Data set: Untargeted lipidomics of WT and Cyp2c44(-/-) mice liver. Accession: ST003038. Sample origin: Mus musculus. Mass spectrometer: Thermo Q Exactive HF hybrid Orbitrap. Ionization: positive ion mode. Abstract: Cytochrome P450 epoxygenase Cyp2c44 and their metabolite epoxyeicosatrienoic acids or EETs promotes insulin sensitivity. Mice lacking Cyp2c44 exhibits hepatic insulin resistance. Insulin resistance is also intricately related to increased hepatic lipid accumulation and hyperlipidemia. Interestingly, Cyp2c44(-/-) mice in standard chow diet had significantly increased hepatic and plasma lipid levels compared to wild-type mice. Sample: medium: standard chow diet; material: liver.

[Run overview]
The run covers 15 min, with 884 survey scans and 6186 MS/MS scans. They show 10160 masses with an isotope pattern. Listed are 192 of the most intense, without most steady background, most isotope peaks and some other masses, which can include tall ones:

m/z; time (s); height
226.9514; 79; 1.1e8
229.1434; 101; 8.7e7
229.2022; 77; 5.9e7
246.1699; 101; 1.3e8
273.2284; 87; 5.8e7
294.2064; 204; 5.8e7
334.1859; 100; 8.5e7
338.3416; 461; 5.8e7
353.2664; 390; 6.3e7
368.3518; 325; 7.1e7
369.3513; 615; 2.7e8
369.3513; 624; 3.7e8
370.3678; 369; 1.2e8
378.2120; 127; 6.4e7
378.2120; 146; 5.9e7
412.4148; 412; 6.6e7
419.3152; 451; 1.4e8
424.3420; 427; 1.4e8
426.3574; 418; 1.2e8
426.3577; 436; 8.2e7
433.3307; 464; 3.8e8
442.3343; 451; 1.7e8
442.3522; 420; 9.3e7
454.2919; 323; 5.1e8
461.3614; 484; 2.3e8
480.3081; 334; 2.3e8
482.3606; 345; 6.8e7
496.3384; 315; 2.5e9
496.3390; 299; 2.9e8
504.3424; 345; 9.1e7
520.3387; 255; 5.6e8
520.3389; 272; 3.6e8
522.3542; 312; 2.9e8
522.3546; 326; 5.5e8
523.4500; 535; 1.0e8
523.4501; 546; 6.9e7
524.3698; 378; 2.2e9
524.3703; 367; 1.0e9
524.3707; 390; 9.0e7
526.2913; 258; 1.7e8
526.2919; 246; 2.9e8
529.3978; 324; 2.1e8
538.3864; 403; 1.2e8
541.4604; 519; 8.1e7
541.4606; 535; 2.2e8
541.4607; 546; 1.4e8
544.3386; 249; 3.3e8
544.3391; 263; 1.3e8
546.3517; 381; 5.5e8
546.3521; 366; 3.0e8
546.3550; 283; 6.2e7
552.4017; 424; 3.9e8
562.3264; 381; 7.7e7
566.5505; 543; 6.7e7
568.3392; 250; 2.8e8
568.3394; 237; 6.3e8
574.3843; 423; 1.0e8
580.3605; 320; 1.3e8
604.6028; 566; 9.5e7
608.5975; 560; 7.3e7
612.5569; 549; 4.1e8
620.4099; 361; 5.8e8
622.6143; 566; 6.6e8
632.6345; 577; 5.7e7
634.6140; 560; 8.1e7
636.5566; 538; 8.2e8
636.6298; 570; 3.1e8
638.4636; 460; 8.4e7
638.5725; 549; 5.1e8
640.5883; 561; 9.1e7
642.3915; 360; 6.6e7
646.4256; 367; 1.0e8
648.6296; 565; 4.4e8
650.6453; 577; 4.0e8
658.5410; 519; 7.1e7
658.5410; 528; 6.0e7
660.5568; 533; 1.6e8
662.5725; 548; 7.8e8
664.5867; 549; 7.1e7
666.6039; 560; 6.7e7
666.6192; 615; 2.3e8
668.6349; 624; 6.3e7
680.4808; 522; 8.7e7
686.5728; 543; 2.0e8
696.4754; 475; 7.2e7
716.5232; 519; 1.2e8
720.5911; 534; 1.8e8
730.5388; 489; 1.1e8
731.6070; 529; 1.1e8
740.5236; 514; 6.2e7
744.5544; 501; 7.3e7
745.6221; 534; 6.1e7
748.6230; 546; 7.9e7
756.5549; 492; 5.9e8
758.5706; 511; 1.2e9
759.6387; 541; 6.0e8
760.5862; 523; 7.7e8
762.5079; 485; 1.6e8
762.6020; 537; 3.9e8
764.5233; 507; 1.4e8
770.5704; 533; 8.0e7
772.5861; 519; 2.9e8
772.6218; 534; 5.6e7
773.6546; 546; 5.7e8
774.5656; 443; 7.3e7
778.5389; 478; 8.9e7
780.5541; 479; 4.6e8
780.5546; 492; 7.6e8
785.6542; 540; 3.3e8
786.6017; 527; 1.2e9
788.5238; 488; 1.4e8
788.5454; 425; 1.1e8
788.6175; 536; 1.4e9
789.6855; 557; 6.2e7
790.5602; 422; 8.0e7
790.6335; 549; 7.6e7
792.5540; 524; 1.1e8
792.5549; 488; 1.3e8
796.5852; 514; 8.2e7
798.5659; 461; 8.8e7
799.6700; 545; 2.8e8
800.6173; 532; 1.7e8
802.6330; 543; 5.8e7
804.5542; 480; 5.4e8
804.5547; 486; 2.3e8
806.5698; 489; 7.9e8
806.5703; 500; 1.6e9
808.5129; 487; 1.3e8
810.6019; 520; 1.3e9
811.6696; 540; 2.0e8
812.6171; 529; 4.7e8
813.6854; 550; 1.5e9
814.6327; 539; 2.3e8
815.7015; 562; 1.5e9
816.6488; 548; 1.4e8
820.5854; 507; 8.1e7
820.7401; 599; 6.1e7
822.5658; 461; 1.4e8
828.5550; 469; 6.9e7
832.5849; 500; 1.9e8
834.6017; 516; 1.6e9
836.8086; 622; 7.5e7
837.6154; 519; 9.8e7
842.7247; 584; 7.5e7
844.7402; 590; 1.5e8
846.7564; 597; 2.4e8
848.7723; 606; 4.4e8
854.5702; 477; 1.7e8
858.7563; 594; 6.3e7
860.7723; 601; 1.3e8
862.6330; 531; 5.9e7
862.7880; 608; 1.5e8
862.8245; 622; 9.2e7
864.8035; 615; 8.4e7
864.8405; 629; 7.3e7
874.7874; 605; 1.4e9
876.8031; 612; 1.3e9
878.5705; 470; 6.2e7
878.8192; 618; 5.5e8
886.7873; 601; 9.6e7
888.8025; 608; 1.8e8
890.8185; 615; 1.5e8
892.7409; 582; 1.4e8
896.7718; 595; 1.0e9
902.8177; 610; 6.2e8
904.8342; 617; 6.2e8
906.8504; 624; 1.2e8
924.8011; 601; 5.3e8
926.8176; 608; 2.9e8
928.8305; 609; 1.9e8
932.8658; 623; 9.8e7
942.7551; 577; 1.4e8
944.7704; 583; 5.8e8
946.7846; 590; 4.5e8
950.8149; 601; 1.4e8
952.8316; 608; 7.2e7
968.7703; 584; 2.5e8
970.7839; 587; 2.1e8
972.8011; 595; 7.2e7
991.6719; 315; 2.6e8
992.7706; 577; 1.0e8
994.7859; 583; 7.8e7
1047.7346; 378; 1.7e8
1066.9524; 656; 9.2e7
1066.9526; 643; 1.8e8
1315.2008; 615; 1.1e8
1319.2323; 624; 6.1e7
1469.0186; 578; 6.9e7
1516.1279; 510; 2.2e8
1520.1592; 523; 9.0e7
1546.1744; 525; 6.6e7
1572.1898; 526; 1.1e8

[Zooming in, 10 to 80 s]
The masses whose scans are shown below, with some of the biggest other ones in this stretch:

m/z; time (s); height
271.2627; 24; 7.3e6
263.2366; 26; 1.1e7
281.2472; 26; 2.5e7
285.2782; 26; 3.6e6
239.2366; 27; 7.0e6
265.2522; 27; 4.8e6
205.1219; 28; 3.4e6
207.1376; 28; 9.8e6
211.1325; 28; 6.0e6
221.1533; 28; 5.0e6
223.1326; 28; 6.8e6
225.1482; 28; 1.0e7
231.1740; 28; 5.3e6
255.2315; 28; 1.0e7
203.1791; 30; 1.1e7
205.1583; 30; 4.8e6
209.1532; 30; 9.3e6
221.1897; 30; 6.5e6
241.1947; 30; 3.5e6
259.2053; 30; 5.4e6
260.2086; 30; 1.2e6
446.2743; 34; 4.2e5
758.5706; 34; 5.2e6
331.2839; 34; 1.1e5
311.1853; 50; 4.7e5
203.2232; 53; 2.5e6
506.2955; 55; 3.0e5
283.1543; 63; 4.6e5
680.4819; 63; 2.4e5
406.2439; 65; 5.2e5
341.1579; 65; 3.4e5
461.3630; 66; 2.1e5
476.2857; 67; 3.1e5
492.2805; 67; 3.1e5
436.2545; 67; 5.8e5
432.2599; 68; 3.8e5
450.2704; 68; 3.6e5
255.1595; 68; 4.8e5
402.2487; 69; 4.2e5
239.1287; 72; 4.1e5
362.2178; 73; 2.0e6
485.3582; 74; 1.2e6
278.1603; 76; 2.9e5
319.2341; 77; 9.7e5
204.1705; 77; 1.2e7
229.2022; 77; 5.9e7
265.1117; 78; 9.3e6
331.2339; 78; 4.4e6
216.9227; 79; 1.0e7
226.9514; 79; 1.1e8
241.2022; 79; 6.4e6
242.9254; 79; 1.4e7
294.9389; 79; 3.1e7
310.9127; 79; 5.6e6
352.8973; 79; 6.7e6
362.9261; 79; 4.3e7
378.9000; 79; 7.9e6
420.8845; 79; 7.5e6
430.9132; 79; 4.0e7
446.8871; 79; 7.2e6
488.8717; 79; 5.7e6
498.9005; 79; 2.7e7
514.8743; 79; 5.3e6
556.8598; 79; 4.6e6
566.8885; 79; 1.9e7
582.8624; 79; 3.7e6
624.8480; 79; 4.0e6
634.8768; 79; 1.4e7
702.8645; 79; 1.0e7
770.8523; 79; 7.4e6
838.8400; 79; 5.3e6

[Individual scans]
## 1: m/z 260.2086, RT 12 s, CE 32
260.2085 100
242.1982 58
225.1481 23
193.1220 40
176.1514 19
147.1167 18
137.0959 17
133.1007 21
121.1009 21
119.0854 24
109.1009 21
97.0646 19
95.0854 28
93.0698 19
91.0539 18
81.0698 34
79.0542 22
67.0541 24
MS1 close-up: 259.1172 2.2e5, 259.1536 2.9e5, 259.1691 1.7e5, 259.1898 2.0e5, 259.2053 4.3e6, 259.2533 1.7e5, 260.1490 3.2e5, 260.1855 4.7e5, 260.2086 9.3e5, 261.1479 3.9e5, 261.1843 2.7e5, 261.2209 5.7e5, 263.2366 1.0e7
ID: Best ion formula, uncertain: C18H27O+. What was isolated is the M+1 isotope of that ion. (p = 0.85) The spectrum may be mixed.

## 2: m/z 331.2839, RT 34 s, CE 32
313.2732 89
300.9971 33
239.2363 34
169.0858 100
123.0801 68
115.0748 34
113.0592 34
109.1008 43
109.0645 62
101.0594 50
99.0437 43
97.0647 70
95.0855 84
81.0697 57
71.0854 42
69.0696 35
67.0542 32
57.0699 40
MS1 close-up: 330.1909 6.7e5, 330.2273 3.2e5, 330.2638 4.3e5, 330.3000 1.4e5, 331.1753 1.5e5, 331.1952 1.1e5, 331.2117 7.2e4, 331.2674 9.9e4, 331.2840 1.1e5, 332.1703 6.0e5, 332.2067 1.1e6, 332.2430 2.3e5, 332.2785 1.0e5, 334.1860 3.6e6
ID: Best ion formula, uncertain: C19H39O4+. (p = 0.89) The spectrum may be mixed.
Assigned peaks:
  313.2732 C19H37O3+ (H2O lost)
  239.2363 C16H31O+ (C3H8O3 lost)
  115.0748 C6H11O2+
  113.0592 C6H9O2+
  109.1008 C8H13+
  109.0645 C7H9O+
  101.0594 C5H9O2+
  99.0437 C5H7O2+
  97.0647 C6H9O+
  95.0855 C7H11+
  81.0697 C6H9+
  71.0854 C5H11+
  69.0696 C5H9+
  67.0542 C5H7+
  57.0699 C4H9+

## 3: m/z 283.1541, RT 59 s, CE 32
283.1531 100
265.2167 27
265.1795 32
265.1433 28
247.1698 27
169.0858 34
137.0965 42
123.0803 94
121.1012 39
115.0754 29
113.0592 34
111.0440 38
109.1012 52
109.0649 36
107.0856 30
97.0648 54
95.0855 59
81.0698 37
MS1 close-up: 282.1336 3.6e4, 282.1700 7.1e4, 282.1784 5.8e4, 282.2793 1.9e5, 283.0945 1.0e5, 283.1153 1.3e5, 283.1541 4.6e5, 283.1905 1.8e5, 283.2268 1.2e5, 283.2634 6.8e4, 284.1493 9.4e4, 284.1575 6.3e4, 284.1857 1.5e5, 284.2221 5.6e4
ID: Likely formula C15H22O5 ([M+H]+, ion C15H23O5+). (p = 0.76) The spectrum may be mixed.
Assigned peaks:
  283.1531 precursor
  265.1433 C15H21O4+ (H2O lost)
  169.0858 C9H13O3+ (C6H10O2 lost)
  137.0965 C9H13O+ (C6H10O4 lost)
  115.0754 C6H11O2+ (C9H12O3 lost)
  113.0592 C6H9O2+ (C9H14O3 lost)
  111.0440 C6H7O2+ (C9H16O3 lost)
  109.1012 C8H13+ (C7H10O5 lost)
  109.0649 C7H9O+ (C8H14O4 lost)
  107.0856 C8H11+ (C7H12O5 lost)
  97.0648 C6H9O+ (C9H14O4 lost)
  95.0855 C7H11+ (C8H12O5 lost)
  81.0698 C6H9+

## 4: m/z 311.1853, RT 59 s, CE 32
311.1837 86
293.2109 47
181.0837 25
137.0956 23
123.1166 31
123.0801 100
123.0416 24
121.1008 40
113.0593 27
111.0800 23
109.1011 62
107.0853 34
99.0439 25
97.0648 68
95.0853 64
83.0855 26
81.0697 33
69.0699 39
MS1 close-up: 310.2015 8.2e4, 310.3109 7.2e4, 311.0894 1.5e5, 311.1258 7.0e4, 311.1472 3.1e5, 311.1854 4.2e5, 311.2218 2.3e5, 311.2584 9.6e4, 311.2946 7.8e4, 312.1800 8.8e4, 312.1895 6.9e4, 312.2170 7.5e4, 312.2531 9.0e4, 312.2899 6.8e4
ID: Best ion formula, uncertain: C17H27O5+. This scan alone may not settle the call. (p = 0.79) The spectrum may be mixed.
Assigned peaks:
  311.1837 precursor
  137.0956 C9H13O+ (C8H14O4 lost)
  113.0593 C6H9O2+ (C11H18O3 lost)
  111.0800 C7H11O+
  109.1011 C8H13+
  107.0853 C8H11+
  99.0439 C5H7O2+
  97.0648 C6H9O+
  95.0853 C7H11+
  83.0855 C6H11+
  81.0697 C6H9+
  69.0699 C5H9+

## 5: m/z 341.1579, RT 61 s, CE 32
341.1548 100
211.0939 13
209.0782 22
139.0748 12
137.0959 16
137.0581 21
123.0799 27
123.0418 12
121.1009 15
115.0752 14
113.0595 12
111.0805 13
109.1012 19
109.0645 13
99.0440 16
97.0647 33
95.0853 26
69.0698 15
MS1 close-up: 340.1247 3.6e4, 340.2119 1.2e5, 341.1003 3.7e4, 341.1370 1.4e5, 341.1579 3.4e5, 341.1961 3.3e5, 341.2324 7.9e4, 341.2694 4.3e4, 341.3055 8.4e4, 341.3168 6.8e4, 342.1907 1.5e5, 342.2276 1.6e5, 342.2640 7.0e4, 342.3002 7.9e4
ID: Likely formula C15H26O7 ([M+Na]+, ion C15H26NaO7+). (p = 0.74) The spectrum may be mixed.
Assigned peaks:
  341.1548 precursor
  211.0939 C9H16NaO4+ (C6H10O3 lost)
  209.0782 C9H14NaO4+ (C6H12O3 lost)
  139.0748 C8H11O2+
  137.0959 C9H13O+
  123.0418 C5H8NaO2+
  115.0752 C6H11O2+
  113.0595 C6H9O2+
  111.0805 C7H11O+
  109.1012 C8H13+
  109.0645 C7H9O+
  99.0440 C5H7O2+
  97.0647 C6H9O+
  95.0853 C7H11+
  69.0698 C5H9+

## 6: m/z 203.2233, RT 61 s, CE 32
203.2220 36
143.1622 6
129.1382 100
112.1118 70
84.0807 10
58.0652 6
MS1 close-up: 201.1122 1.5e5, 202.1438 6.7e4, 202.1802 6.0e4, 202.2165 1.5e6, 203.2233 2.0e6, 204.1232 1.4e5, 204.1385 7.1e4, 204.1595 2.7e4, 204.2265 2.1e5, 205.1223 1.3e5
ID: Likely formula C10H26N4 ([M+H]+, ion C10H27N4+). (p = 1.00). Likely class: Organonitrogen compounds.
Assigned peaks:
  203.2220 precursor
  129.1382 C7H17N2+ (C3H10N2 lost)
  84.0807 C5H10N+
  58.0652 C3H8N+ (C7H19N3 lost)

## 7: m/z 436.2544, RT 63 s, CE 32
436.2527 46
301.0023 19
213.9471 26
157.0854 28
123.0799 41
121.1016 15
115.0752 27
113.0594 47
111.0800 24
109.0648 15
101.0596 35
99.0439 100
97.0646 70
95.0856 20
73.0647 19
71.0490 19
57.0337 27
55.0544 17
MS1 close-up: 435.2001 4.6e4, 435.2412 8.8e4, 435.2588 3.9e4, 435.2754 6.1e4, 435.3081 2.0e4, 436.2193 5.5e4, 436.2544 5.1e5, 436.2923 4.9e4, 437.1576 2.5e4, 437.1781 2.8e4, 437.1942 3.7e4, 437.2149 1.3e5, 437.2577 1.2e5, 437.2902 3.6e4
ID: Likely formula C20H34O9 ([M+NH4]+, ion C20H38NO9+). (p = 0.77).
Assigned peaks:
  436.2527 precursor
  157.0854 C8H13O3+
  115.0752 C6H11O2+
  113.0594 C6H9O2+
  111.0800 C7H11O+
  109.0648 C7H9O+
  101.0596 C5H9O2+
  99.0439 C5H7O2+
  97.0646 C6H9O+
  95.0856 C7H11+
  73.0647 C4H9O+
  71.0490 C4H7O+
  57.0337 C3H5O+
  55.0544 C4H7+

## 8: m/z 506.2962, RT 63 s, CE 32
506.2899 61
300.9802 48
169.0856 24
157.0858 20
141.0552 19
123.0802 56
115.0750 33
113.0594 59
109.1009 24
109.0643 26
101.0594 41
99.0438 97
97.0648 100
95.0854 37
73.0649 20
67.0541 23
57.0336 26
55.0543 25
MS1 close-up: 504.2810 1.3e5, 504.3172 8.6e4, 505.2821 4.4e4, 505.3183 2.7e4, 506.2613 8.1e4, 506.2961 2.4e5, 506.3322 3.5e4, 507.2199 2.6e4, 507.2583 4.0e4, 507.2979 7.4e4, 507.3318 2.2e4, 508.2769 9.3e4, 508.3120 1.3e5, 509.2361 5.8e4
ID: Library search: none. Candidate ion formulas, none certain: C24H44NO10+ 0.53. If C24H44NO10+: fragment formulas: 169.0856 C9H13O3+, 157.0858 C8H13O3+, 141.0552 C7H9O3+, 115.0750 C6H11O2+, 113.0594 C6H9O2+, 109.1009 C8H13+, 109.0643 C7H9O+, 101.0594 C5H9O2+, 99.0438 C5H7O2+, 97.0648 C6H9O+, 95.0854 C7H11+, 73.0649 C4H9O+, 67.0541 C5H7+, 57.0336 C3H5O+, 55.0543 C4H7+.

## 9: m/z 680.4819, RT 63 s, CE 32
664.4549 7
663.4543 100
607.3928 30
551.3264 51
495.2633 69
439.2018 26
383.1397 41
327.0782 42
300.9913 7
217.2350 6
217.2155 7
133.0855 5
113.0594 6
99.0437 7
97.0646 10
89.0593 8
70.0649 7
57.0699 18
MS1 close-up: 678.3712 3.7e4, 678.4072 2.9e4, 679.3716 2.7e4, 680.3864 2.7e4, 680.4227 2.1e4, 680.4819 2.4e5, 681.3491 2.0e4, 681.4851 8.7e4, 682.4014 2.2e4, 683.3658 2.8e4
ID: [M+NH4]+ of C42H63O4P; probably Tris(2,4-di-tert-butylphenyl)phosphate, CC(C)(C)c1ccc(OP(=O)(Oc2ccc(C(C)(C)C)cc2C(C)(C)C)Oc2ccc(C(C)(C)C)cc2C(C)(C)C)c(C(C)(C)C)c1 or a near isomer. (p = 0.89). Likely class: Organic phosphoric acids and derivatives.
Assigned peaks:
  663.4543 C42H64O4P+ (NH3 lost)
  607.3928 C38H56O4P+ (C4H11N lost)
  551.3264 C34H48O4P+ (C8H19N lost)
  495.2633 C30H40O4P+ (C12H27N lost)
  439.2018 C26H32O4P+
  383.1397 C22H24O4P+
  97.0646 C6H9O+
  57.0699 C4H9+
Ranked candidates for C42H63O4P [M+NH4]+:
  Tris(2,4-di-tert-butylphenyl)phosphate, CC(C)(C)c1ccc(OP(=O)(Oc2ccc(C(C)(C)C)cc2C(C)(C)C)Oc2ccc(C(C)(C)C)cc2C(C)(C)C)c(C(C)(C)C)c1 (0.41)
  other (0.59)

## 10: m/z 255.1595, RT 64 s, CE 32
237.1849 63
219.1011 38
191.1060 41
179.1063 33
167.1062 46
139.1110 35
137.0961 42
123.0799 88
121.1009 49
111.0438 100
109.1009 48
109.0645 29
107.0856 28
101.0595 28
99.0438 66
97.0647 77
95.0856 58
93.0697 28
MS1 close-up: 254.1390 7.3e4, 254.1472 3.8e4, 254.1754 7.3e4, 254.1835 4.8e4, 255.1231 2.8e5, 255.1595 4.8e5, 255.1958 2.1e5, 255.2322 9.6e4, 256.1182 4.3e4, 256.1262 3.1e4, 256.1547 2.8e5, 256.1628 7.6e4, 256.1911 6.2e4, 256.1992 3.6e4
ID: Likely formula C14H22O4 ([M+H]+, ion C14H23O4+). (p = 0.77) The spectrum may be mixed.
Assigned peaks:
  191.1060 C12H15O2+
  179.1063 C11H15O2+ (C3H8O2 lost)
  167.1062 C10H15O2+ (C4H8O2 lost)
  139.1110 C9H15O+ (C5H8O3 lost)
  137.0961 C9H13O+ (C5H10O3 lost)
  111.0438 C6H7O2+ (C8H16O2 lost)
  109.1009 C8H13+ (C6H10O4 lost)
  109.0645 C7H9O+ (C7H14O3 lost)
  107.0856 C8H11+ (C6H12O4 lost)
  101.0595 C5H9O2+ (C9H14O2 lost)
  99.0438 C5H7O2+ (C9H16O2 lost)
  97.0647 C6H9O+ (C8H14O3 lost)
  95.0856 C7H11+ (C7H12O4 lost)
  93.0697 C7H9+ (C7H14O4 lost)

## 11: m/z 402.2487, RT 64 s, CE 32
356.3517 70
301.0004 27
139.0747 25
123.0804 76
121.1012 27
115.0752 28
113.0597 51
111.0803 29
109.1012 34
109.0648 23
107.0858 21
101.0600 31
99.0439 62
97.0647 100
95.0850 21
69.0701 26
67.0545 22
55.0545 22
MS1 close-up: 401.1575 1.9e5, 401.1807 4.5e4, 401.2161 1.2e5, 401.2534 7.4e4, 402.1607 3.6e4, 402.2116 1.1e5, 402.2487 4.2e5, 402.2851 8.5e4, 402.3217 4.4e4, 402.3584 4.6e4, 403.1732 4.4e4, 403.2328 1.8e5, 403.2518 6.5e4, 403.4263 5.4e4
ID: Best ion formula, uncertain: C20H36NO7+. (p = 0.68).
Assigned peaks:
  139.0747 C8H11O2+
  115.0752 C6H11O2+
  113.0597 C6H9O2+
  111.0803 C7H11O+
  109.1012 C8H13+
  109.0648 C7H9O+
  107.0858 C8H11+
  101.0600 C5H9O2+
  99.0439 C5H7O2+
  97.0647 C6H9O+
  95.0850 C7H11+
  69.0701 C5H9+
  67.0545 C5H7+
  55.0545 C4H7+

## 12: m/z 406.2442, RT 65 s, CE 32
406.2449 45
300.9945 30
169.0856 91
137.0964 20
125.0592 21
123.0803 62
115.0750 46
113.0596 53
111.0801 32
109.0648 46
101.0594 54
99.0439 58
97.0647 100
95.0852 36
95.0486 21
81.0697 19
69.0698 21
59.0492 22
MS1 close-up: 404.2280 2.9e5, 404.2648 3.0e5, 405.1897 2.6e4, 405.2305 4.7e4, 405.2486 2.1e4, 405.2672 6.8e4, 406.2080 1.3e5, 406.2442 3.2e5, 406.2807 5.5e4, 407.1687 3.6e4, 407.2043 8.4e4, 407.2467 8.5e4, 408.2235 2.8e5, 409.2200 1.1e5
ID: Likely formula C19H32O8 ([M+NH4]+, ion C19H36NO8+). (p = 0.87).
Assigned peaks:
  406.2449 precursor
  169.0856 C9H13O3+
  137.0964 C9H13O+
  125.0592 C7H9O2+
  115.0750 C6H11O2+
  113.0596 C6H9O2+
  111.0801 C7H11O+
  109.0648 C7H9O+
  101.0594 C5H9O2+
  99.0439 C5H7O2+
  97.0647 C6H9O+
  95.0852 C7H11+
  95.0486 C6H7O+
  81.0697 C6H9+
  69.0698 C5H9+
  59.0492 C3H7O+

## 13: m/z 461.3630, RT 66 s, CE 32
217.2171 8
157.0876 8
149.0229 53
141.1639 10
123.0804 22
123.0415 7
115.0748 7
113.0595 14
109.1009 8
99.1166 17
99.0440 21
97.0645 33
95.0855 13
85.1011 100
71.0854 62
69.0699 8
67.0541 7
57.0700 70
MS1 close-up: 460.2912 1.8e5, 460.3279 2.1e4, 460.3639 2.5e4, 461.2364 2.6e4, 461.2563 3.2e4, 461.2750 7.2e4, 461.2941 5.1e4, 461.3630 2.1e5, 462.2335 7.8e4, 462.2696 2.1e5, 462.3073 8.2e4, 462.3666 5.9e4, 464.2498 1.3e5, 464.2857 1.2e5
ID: [M+H]+ of C29H48O4; a weak lead is CC(C)CCCCCCCCOC(=O)c1ccccc1C(=O)OCCCCCCCC(C)C or something close to it. (p = 0.50). Likely class: Benzene and substituted derivatives.
Assigned peaks:
  217.2171 C13H29O2+
  149.0229 C8H5O3+
  141.1639 C10H21+
  115.0748 C6H11O2+
  113.0595 C6H9O2+
  109.1009 C8H13+
  99.1166 C7H15+
  99.0440 C5H7O2+
  97.0645 C6H9O+
  95.0855 C7H11+
  85.1011 C6H13+
  71.0854 C5H11+
  69.0699 C5H9+
  67.0541 C5H7+
  57.0700 C4H9+
Ranked candidates for C29H48O4 [M+H]+:
  CC(C)CCCCCCCCOC(=O)c1ccccc1C(=O)OCCCCCCCC(C)C (0.08)
  1-O-decyl 2-O-undecyl benzene-1,2-dicarboxylate, CCCCCCCCCCCOC(=O)c1ccccc1C(=O)OCCCCCCCCCC (0.08)
  CC(C)CCCCCCCCCCOC(=O)c1ccccc1C(=O)OCCCCCC(C)C (0.05)
  1-O-decyl 2-O-(9-methyldecyl) benzene-1,2-dicarboxylate, CCCCCCCCCCOC(=O)c1ccccc1C(=O)OCCCCCCCCC(C)C (0.04)
  2-O-(8-methylnonyl) 1-O-undecyl benzene-1,2-dicarboxylate, CCCCCCCCCCCOC(=O)c1ccccc1C(=O)OCCCCCCCC(C)C (0.03)
  other (0.72)

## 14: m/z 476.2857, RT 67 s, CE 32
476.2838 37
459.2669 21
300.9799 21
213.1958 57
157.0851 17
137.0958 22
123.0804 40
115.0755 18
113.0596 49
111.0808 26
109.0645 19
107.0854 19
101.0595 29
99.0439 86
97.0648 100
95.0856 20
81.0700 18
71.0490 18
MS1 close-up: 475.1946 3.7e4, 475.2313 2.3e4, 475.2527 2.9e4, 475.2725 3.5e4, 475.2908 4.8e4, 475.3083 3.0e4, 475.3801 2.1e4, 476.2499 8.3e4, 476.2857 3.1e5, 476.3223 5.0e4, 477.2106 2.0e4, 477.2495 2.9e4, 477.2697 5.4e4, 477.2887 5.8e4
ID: Best ion formula, uncertain: C23H42NO9+. (p = 0.55).
Assigned peaks:
  476.2838 precursor
  157.0851 C8H13O3+
  137.0958 C9H13O+
  115.0755 C6H11O2+
  113.0596 C6H9O2+
  111.0808 C7H11O+
  109.0645 C7H9O+
  107.0854 C8H11+
  101.0595 C5H9O2+
  99.0439 C5H7O2+
  97.0648 C6H9O+
  95.0856 C7H11+
  81.0700 C6H9+
  71.0490 C4H7O+

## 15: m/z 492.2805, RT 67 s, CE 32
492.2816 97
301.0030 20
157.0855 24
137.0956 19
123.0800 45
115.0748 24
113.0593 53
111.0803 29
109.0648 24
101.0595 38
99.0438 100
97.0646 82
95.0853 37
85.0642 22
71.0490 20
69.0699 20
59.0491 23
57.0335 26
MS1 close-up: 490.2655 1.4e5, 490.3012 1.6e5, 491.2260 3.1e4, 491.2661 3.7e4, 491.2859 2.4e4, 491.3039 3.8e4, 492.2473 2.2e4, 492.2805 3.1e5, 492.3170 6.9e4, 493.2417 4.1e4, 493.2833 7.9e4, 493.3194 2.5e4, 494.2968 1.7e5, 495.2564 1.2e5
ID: Best ion formula, uncertain: C23H42NO10+. This scan alone may not settle the call. (p = 0.76).
Assigned peaks:
  492.2816 precursor
  157.0855 C8H13O3+
  137.0956 C9H13O+
  115.0748 C6H11O2+
  113.0593 C6H9O2+
  111.0803 C7H11O+
  109.0648 C7H9O+
  101.0595 C5H9O2+
  99.0438 C5H7O2+
  97.0646 C6H9O+
  95.0853 C7H11+
  85.0642 C5H9O+
  71.0490 C4H7O+
  69.0699 C5H9+
  59.0491 C3H7O+
  57.0335 C3H5O+

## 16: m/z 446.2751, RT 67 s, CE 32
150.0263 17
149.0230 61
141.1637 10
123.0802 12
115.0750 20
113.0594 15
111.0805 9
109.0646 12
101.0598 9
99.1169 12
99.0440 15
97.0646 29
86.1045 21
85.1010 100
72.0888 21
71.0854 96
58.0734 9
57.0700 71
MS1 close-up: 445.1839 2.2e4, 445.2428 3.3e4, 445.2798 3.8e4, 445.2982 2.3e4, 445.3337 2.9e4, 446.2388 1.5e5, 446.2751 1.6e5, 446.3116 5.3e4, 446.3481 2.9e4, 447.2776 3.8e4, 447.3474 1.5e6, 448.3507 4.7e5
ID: Best ion formula, uncertain: C22H40NO8+. The call may need more than this one scan. (p = 0.74) The spectrum may be mixed.
Assigned peaks:
  149.0230 C8H5O3+
  141.1637 C10H21+
  115.0750 C6H11O2+
  113.0594 C6H9O2+
  111.0805 C7H11O+
  109.0646 C7H9O+
  101.0598 C5H9O2+
  99.1169 C7H15+
  99.0440 C5H7O2+
  97.0646 C6H9O+
  85.1010 C6H13+
  71.0854 C5H11+
  57.0700 C4H9+

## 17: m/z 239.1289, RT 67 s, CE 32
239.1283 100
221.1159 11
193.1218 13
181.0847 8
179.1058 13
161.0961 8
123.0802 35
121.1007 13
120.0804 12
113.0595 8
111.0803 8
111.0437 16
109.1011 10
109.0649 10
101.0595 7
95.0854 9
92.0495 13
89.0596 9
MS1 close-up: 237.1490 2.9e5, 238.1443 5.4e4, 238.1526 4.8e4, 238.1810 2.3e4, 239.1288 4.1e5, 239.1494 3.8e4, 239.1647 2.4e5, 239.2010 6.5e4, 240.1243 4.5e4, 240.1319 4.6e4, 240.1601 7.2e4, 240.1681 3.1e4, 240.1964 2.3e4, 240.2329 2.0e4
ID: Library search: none. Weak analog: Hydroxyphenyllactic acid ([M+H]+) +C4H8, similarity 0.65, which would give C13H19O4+. Candidate ion formulas, none certain: C13H19O4+ 0.85. Top candidate: [M+H]+ of C13H18O4. If C13H19O4+: fragment formulas: 221.1159 C13H17O3+, 193.1218 C12H17O2+, 181.0847 C10H13O3+, 179.1058 C11H15O2+, 161.0961 C11H13O+, 113.0595 C6H9O2+, 111.0803 C7H11O+, 111.0437 C6H7O2+, 109.1011 C8H13+, 109.0649 C7H9O+, 101.0595 C5H9O2+, 95.0854 C7H11+, 89.0596 C4H9O2+.

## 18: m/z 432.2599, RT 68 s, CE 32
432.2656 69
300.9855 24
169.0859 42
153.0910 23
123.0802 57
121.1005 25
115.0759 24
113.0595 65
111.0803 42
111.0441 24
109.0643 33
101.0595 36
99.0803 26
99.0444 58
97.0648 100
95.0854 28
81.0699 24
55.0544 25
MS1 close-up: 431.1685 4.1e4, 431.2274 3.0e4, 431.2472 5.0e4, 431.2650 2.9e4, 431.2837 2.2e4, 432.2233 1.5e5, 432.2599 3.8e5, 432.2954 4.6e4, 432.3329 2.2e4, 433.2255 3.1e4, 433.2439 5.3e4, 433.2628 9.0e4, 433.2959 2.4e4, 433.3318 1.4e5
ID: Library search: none. Candidate ion formulas, none certain: C21H38NO8+ 0.60. If C21H38NO8+: fragment formulas: 169.0859 C9H13O3+, 153.0910 C9H13O2+, 115.0759 C6H11O2+, 113.0595 C6H9O2+, 111.0803 C7H11O+, 111.0441 C6H7O2+, 109.0643 C7H9O+, 101.0595 C5H9O2+, 99.0803 C6H11O+, 99.0444 C5H7O2+, 97.0648 C6H9O+, 95.0854 C7H11+, 81.0699 C6H9+, 55.0544 C4H7+.

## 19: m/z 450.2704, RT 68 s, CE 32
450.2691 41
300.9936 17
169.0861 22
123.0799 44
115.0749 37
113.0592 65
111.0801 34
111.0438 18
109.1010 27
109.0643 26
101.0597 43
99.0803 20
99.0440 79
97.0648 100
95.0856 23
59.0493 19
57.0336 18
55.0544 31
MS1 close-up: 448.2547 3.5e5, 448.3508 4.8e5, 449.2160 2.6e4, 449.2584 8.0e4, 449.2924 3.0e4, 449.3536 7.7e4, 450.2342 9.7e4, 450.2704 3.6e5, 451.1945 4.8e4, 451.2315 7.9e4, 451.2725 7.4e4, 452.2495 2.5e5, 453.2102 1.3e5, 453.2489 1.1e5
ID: Likely formula C21H36O9 ([M+NH4]+, ion C21H40NO9+). This scan alone may not settle the call. (p = 0.91).
Assigned peaks:
  450.2691 precursor
  169.0861 C9H13O3+
  115.0749 C6H11O2+
  113.0592 C6H9O2+
  111.0801 C7H11O+
  111.0438 C6H7O2+
  109.1010 C8H13+
  109.0643 C7H9O+
  101.0597 C5H9O2+
  99.0803 C6H11O+
  99.0440 C5H7O2+
  97.0648 C6H9O+
  95.0856 C7H11+
  59.0493 C3H7O+
  57.0336 C3H5O+
  55.0544 C4H7+

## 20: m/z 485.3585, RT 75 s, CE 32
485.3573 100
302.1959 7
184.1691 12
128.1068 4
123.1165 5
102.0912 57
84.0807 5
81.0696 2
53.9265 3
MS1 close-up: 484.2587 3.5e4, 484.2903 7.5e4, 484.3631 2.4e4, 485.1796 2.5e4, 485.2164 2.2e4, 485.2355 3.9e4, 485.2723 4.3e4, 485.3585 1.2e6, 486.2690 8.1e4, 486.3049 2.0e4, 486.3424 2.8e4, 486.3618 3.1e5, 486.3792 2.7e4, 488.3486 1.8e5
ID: Likely CC1(C)CC(OC(=O)CCC(=O)OC2CC(C)(C)N(CCO)C(C)(C)C2)CC(C)(C)N1CCO (C26H48N2O6, [M+H]+). (p = 0.71). Likely class: Piperidines.
Assigned peaks:
  485.3573 precursor
  302.1959 C15H28NO5+ from *OC(=O)CCC(=O)OC1CC(C)(C)N(CCO)C(C)(C)C1
  184.1691 C11H22NO+ from *C1CC(C)(C)N(CCO)C(C)(C)C1
  128.1068 C7H14NO+
  102.0912 C5H12NO+
  84.0807 C5H10N+ tetrahydropyridinium (piperidine type)
  81.0696 C6H9+
Ranked candidates for C26H48N2O6 [M+H]+:
  CC1(C)CC(OC(=O)CCC(=O)OC2CC(C)(C)N(CCO)C(C)(C)C2)CC(C)(C)N1CCO (0.71)
  CCON1C(C)(C)CC(OC(=O)CCC(=O)OC2CC(C)(C)N(OCC)C(C)(C)C2)CC1(C)C (0.04)
  other (0.25)

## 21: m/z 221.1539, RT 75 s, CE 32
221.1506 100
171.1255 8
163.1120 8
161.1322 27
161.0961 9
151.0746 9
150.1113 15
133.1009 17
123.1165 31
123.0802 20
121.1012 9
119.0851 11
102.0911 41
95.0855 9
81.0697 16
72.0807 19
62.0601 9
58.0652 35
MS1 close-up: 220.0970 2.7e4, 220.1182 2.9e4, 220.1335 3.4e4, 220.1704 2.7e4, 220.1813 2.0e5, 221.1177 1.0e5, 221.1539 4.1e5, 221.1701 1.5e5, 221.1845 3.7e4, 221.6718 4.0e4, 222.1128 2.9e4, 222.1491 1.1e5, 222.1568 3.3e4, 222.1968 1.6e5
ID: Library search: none. No formula scored well. Mass differences fit C2H4O2 to 161.1322. Fragments with one fitting formula: 163.1120 C11H15O+, 161.1322 C12H17+, 133.1009 C10H13+, 119.0851 C9H11+, 95.0855 C7H11+, 81.0697 C6H9+, 72.0807 C4H10N+, 58.0652 C3H8N+.

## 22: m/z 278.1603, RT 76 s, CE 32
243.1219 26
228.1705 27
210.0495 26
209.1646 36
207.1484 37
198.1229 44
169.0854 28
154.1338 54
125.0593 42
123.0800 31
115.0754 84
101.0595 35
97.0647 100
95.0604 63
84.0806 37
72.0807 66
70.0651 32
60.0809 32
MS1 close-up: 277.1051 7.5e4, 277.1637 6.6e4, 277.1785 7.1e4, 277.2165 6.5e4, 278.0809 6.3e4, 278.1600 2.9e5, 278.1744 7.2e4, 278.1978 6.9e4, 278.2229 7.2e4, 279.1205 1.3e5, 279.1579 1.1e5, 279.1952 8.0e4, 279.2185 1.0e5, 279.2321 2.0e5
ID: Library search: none. Candidate ion formulas, none certain: C12H24NO6+ 0.15. Fragments with one fitting formula: 95.0604 C5H7N2+, 84.0806 C5H10N+, 72.0807 C4H10N+, 70.0651 C4H8N+, 60.0809 C3H10N+. Commonly read as 84.0806 (lysine or pipecolate immonium), 70.0651 (proline immonium), though other structures fit. The spectrum may be mixed.

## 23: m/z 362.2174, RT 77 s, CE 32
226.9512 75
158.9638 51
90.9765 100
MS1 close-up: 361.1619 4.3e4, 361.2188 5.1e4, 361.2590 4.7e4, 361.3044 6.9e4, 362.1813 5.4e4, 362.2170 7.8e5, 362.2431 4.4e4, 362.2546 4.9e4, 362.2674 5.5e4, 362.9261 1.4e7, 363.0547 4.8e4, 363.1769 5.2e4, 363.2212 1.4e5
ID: Best ion formula, uncertain: C17H32NO7+. This scan alone may not settle the call. Much of the strong signal is not assigned to this ion.

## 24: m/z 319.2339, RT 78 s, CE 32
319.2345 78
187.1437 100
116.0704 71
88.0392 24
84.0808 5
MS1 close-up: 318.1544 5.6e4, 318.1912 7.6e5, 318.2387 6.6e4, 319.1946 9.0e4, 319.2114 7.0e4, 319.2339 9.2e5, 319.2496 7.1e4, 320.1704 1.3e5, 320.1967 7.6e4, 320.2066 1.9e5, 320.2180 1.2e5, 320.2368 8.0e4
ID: Likely formula C14H30N4O4 ([M+H]+, ion C14H31N4O4+). (p = 0.71).
Assigned peaks:
  319.2345 precursor
  187.1437 C9H19N2O2+ (C5H12N2O2 lost)
  116.0704 C5H10NO2+
  88.0392 C3H6NO2+
  84.0808 C5H10N+
Ranked candidates for C14H30N4O4 [M+H]+:
  COC(=O)NCCCNCCCCNCCCNC(=O)OC (in silico) (0.12)
  other (0.88)

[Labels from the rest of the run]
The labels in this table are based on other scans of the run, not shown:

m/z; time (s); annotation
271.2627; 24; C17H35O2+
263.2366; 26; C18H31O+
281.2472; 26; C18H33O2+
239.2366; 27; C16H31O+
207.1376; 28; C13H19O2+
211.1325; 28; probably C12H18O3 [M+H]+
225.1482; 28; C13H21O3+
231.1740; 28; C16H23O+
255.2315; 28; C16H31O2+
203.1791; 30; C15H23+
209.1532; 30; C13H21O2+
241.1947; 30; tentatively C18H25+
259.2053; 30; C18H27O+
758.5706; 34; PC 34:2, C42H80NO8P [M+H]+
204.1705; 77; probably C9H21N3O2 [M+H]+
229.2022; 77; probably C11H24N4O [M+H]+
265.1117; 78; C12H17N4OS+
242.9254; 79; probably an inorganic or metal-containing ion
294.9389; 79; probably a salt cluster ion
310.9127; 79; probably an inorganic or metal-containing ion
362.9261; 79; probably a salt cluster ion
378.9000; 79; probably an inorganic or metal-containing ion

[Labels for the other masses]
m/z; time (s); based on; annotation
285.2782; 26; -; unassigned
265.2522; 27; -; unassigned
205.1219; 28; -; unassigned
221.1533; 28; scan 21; unassigned
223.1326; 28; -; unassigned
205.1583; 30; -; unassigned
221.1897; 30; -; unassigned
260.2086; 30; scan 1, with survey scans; probably an isotope peak of 259.2053
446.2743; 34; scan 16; tentatively C22H40NO8+ (the spectrum may be mixed)
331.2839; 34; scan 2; tentatively C19H39O4+ (the spectrum may be mixed)
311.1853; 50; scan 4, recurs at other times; tentatively C17H27O5+ (the spectrum may be mixed) (perhaps background, or a peak's tail)
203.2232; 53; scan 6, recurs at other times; probably C10H26N4 [M+H]+ (perhaps background, or a peak's tail)
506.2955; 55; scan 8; unassigned
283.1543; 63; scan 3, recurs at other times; probably C15H22O5 [M+H]+ (the spectrum may be mixed) (perhaps background, or a peak's tail)
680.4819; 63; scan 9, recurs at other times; likely Tris(2,4-di-tert-butylphenyl)phosphate or an isomer, C42H63O4P [M+NH4]+, usually a lab contaminant (perhaps background, or a peak's tail)
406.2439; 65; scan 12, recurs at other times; probably C19H32O8 [M+NH4]+ (perhaps background, or a peak's tail)
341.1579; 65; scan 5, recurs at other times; probably C15H26O7 [M+Na]+ (the spectrum may be mixed) (perhaps background, or a peak's tail)
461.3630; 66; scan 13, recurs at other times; tentatively CC(C)CCCCCCCCOC(=O)c1ccccc1C(=O)OCCCCCCCC(C)C or an isomer, C29H48O4 [M+H]+, usually a lab contaminant (perhaps background, or a peak's tail)
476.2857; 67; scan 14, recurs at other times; tentatively C23H42NO9+ (perhaps background, or a peak's tail)
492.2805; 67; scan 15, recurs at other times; tentatively C23H42NO10+ (perhaps background, or a peak's tail)
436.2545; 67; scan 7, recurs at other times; probably C20H34O9 [M+NH4]+ (perhaps background, or a peak's tail)
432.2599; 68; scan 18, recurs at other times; unassigned (perhaps background, or a peak's tail)
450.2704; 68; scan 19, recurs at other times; probably C21H36O9 [M+NH4]+ (perhaps background, or a peak's tail)
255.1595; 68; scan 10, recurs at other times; probably C14H22O4 [M+H]+ (the spectrum may be mixed) (perhaps background, or a peak's tail)
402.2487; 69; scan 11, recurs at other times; tentatively C20H36NO7+ (perhaps background, or a peak's tail)
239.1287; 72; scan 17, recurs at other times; unassigned (perhaps background, or a peak's tail)
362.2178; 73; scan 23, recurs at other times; tentatively C17H32NO7+ (the spectrum may be mixed) (perhaps background, or a peak's tail)
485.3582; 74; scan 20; likely CC1(C)CC(OC(=O)CCC(=O)OC2CC(C)(C)N(CCO)C(C)(C)C2)CC(C)(C)N1CCO, C26H48N2O6 [M+H]+, usually a lab contaminant
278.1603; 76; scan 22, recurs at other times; unassigned (perhaps background, or a peak's tail)
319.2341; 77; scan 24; probably C14H30N4O4 [M+H]+
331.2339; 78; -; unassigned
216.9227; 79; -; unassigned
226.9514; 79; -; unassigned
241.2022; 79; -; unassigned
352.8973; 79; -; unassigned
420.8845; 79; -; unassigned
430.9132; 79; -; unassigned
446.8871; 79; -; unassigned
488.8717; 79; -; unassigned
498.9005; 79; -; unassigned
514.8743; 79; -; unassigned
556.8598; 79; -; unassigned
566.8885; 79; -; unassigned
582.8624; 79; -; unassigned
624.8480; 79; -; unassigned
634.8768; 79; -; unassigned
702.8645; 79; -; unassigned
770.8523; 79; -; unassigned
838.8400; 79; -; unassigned